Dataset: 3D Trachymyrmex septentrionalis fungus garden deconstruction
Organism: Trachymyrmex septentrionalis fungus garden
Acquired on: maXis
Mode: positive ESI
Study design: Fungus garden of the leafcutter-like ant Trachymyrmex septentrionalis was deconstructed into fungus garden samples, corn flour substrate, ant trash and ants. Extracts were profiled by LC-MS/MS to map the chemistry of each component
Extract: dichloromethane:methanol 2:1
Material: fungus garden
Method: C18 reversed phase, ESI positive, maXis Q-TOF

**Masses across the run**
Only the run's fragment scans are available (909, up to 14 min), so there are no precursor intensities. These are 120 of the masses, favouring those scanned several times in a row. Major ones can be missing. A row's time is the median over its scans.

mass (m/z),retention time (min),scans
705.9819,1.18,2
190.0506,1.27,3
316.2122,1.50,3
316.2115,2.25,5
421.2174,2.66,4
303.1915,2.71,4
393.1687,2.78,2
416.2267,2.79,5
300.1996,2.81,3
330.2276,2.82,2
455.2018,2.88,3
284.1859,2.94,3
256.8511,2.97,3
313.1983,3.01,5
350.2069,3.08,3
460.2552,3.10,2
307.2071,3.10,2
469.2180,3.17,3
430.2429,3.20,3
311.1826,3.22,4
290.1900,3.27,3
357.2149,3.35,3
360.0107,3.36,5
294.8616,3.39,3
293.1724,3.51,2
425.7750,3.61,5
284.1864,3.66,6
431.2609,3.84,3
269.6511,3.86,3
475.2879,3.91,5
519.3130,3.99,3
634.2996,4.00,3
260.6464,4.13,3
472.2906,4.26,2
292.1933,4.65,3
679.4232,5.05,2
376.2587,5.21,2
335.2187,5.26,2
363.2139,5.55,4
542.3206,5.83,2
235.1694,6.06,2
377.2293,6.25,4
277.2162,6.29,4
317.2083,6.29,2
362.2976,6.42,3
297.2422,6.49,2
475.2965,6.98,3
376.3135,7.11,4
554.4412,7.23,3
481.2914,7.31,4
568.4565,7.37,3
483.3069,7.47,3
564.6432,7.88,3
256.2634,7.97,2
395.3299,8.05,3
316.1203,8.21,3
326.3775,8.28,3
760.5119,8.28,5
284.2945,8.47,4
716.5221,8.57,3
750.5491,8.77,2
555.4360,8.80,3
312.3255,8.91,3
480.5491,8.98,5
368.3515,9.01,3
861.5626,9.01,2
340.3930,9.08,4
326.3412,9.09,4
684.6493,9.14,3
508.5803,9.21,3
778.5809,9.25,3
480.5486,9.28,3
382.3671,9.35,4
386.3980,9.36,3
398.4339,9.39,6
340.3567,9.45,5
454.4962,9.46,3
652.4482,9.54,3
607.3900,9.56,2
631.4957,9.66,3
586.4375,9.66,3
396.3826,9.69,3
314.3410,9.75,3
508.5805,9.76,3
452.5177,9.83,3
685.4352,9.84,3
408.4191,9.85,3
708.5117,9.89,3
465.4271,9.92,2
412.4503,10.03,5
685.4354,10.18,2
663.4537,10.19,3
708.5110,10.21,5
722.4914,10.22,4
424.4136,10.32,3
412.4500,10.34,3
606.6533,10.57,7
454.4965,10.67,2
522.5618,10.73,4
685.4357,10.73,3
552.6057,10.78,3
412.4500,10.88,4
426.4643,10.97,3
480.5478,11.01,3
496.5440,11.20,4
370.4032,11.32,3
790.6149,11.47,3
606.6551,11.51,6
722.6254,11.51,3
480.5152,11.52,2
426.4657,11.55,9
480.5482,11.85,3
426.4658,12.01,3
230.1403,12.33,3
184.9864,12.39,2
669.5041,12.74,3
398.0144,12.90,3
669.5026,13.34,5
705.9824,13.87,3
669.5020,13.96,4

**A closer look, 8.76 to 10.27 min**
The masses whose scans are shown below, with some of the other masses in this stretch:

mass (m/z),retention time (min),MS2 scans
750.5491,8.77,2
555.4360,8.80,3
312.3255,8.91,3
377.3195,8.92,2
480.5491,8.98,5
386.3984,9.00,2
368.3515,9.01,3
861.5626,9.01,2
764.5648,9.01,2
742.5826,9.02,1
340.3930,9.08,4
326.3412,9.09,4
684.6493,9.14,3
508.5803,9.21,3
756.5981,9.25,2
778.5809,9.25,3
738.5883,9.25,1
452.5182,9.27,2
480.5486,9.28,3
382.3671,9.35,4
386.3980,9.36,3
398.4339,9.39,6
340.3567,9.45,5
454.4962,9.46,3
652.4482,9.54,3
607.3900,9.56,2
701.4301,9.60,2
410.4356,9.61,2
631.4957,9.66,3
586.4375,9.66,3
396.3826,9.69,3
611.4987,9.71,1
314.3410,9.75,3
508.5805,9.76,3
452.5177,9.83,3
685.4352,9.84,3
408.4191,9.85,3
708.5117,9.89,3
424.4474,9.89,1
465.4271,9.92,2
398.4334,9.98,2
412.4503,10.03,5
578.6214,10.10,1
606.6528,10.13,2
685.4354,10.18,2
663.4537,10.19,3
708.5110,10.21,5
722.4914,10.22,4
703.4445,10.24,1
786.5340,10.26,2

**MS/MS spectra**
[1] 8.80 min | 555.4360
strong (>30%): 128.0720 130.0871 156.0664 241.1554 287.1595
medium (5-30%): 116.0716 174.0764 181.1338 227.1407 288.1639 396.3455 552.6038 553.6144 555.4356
Fragments with one fitting formula: 130.0871 C6H12NO2+, 128.0720 C6H10NO2+, 116.0716 C5H10NO2+. Tentative formulas, best first: C31H59N2O6+, score 0.33.

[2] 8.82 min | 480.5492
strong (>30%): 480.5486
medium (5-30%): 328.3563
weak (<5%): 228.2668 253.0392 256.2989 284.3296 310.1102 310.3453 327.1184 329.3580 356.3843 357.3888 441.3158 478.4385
Best ion formula, uncertain: C33H70N+.

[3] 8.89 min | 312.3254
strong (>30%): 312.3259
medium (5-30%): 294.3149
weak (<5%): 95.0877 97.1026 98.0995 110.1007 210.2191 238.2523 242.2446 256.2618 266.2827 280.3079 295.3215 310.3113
Likely formula C20H41NO ([M+H]+, ion C20H42NO+). (p = 0.88).
Assigned peaks:
  97.1026 C7H13+
  238.2523 C16H32N+ loss of C4H10O
  294.3149 C20H40N+ loss of H2O
  312.3259 C20H42NO+ (precursor)

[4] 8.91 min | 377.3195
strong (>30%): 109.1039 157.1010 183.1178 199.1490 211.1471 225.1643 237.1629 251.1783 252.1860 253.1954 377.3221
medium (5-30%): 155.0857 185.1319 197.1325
Best ion formula, uncertain: C28H41+.

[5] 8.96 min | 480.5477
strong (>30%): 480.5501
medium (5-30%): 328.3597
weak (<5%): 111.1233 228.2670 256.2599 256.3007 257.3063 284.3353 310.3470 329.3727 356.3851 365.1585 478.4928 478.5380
Best ion formula, uncertain: C33H70N+. This scan alone may not settle the call.

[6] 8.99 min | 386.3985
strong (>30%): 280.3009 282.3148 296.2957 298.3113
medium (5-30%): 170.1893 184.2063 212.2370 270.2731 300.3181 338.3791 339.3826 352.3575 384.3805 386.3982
Best ion formula, uncertain: C24H52NO2+.

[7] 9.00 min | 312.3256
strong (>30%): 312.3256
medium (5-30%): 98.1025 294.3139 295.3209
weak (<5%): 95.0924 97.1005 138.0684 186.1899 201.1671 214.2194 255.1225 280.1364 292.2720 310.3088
Composition C20H42NO+; not identified further.

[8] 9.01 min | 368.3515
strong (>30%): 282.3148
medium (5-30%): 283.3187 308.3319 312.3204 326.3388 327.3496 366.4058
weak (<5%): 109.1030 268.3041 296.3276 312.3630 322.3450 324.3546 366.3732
Composition C23H46NO2+; not identified further. This scan alone may not settle the call. (p = 0.95).
Assigned peaks:
  282.3148 C19H40N+ loss of C4H6O2
  308.3319 C21H42N+ loss of C2H4O2

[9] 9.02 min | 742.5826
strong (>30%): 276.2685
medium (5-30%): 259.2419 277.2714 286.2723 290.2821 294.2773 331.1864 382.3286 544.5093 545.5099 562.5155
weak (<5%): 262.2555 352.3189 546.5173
[M+H]+ of HexCer 36:2;O3, C42H79NO9. (p = 0.95).
Assigned peaks:
  259.2419 C19H31+
  262.2555 C18H32N+
  276.2685 C19H34N+
  544.5093 C36H66NO2+

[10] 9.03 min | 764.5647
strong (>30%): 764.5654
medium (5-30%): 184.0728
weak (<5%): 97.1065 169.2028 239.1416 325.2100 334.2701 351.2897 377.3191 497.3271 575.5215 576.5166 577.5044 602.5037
Elutes with scan 9, and the two masses fit one molecule, C42H79NO9, as [M+H]+ there and [M+Na]+ here. Going by this scan only: No confident match or formula.

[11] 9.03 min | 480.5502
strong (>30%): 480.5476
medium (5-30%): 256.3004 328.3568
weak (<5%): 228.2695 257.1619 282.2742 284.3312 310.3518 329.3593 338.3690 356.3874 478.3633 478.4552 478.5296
No confident match or formula.

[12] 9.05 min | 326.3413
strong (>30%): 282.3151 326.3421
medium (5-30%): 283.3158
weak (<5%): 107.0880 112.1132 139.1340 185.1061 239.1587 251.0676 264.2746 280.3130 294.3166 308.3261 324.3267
Best ion formula, uncertain: C21H44NO+. This scan alone may not settle the call. (p = 0.83).
Assigned peaks:
  282.3151 C19H40N+ loss of C2H4O
  326.3421 C21H44NO+ (precursor)

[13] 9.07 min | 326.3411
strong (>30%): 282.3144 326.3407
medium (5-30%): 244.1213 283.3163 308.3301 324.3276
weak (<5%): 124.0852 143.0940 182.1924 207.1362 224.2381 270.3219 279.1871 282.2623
Best ion formula, uncertain: C21H44NO+.

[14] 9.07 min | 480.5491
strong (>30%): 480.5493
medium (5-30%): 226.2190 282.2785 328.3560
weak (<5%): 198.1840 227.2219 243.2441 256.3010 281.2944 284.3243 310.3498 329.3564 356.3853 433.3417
Best ion formula, uncertain: C33H70N+.

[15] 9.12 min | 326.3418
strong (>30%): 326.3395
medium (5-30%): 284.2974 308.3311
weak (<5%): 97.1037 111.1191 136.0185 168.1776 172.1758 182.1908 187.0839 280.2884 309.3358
Losses from the precursor: H2O to 308.3311, C3H6 to 284.2974.

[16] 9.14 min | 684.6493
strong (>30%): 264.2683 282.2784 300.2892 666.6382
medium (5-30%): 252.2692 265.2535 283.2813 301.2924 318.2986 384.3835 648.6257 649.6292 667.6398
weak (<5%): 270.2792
Tentatively the lipid Cer 42:0;O4 (C42H85NO5, [M+H]+). (p = 0.53).
Assigned peaks:
  252.2692 C17H34N+
  264.2683 C18H34N+
  265.2535 C18H33O+
  270.2792 C17H36NO+
  282.2784 C18H36NO+
  300.2892 C18H38NO2+
  384.3835 C24H50NO2+
  666.6382 C42H84NO4+ loss of H2O

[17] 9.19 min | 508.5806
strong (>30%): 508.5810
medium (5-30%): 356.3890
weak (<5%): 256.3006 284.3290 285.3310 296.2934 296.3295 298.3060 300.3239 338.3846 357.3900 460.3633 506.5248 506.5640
Best ion formula, uncertain: C35H74N+. This scan alone may not settle the call.

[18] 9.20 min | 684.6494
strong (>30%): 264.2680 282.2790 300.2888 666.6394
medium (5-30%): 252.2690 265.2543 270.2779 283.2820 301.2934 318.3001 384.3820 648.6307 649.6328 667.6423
Tentatively the lipid Cer 42:0;O4 (C42H85NO5, [M+H]+). (p = 0.53).
Assigned peaks:
  252.2690 C17H34N+
  264.2680 C18H34N+
  265.2543 C18H33O+
  282.2790 C18H36NO+
  300.2888 C18H38NO2+
  318.3001 C18H40NO3+
  648.6307 C42H82NO3+ loss of 2 H2O
  666.6394 C42H84NO4+ loss of H2O

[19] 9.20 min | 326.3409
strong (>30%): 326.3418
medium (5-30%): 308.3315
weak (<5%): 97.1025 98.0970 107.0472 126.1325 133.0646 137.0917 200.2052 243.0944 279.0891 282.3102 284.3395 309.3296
Best ion formula, uncertain: C21H44NO+. (p = 0.75).
Assigned peaks:
  97.1025 C7H13+
  98.0970 C6H12N+
  308.3315 C21H42N+ loss of H2O
  326.3418 C21H44NO+ (precursor)

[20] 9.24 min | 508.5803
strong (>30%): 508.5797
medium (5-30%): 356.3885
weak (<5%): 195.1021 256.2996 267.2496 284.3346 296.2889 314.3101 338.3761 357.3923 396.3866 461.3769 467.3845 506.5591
Best ion formula, uncertain: C35H74N+. This scan alone may not settle the call.

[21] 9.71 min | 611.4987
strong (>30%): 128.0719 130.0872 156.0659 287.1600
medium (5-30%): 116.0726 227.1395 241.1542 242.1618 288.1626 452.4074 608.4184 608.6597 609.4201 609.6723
Fragments with one fitting formula: 130.0872 C6H12NO2+, 128.0719 C6H10NO2+.

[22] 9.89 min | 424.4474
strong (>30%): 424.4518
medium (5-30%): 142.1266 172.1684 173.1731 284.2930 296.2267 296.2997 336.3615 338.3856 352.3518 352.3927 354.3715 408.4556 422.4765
No confident match or formula.

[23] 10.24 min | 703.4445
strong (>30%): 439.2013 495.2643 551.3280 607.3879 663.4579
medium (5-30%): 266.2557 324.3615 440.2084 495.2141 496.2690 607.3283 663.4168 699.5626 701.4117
Best ion formula, uncertain: C42H65NaO5P+. (p = 0.87).
Assigned peaks:
  439.2013 C24H33NaO4P+
  607.3879 C36H57NaO4P+ loss of C6H8O

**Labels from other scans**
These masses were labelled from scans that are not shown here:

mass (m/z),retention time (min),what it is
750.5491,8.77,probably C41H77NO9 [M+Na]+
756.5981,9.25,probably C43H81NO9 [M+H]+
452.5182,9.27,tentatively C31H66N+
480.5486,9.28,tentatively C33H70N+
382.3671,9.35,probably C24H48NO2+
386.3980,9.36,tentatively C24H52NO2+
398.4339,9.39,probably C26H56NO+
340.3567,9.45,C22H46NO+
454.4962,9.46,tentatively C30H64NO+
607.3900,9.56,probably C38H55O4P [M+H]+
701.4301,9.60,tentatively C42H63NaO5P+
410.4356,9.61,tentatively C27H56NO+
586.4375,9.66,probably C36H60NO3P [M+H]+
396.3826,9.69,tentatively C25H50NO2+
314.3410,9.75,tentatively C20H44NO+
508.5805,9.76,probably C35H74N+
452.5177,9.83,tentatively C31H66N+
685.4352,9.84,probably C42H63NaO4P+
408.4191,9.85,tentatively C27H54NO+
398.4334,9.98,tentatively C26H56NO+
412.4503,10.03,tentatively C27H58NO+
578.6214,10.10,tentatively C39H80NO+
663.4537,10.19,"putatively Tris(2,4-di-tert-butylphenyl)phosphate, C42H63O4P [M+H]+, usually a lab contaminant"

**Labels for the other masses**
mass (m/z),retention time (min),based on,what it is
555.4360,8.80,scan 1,unknown
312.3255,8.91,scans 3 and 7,probably C20H41NO [M+H]+
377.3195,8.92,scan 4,tentatively C28H41+
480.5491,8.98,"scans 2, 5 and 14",tentatively C33H70N+
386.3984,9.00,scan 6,tentatively C24H52NO2+
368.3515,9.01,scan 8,probably C23H46NO2+
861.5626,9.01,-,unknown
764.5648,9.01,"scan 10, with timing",probably [M+Na]+ of the molecule that gives 742.5826 (HexCer 36:2;O3)
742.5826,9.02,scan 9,"HexCer 36:2;O3, C42H79NO9 [M+H]+"
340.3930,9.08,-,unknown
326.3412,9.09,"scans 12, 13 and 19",tentatively C21H44NO+
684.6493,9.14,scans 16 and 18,"tentatively Cer 42:0;O4, C42H85NO5 [M+H]+"
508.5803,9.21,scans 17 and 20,tentatively C35H74N+
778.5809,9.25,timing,probably [M+Na]+ of the molecule that gives 756.5981 (C43H81NO9)
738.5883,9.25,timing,probably [M+H-H2O]+ of the molecule that gives 756.5981 (C43H81NO9)
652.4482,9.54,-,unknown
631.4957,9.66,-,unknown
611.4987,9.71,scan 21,unknown
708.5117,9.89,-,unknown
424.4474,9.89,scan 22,unknown
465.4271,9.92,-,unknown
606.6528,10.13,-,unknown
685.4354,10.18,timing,"probably [M+Na]+ of the molecule that gives 663.4537 (putatively Tris(2,4-di-tert-butylphenyl)phosphate), usually a lab contaminant"
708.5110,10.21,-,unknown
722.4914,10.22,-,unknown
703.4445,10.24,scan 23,tentatively C42H65NaO5P+
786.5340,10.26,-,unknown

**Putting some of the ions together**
- At 9.02 min, 2 masses probably come from one molecule, HexCer 36:2;O3 (C42H79NO9): 742.5826 [M+H]+ and 764.5648 [M+Na]+.
- At 9.25 min, 3 masses probably come from one molecule, C43H81NO9: 756.5981 [M+H]+, 778.5809 [M+Na]+ and 738.5883 [M+H-H2O]+.
- At 10.19 min, 2 masses probably come from one molecule, putatively Tris(2,4-di-tert-butylphenyl)phosphate (C42H63O4P), usually a lab contaminant: 663.4537 [M+H]+ and 685.4354 [M+Na]+.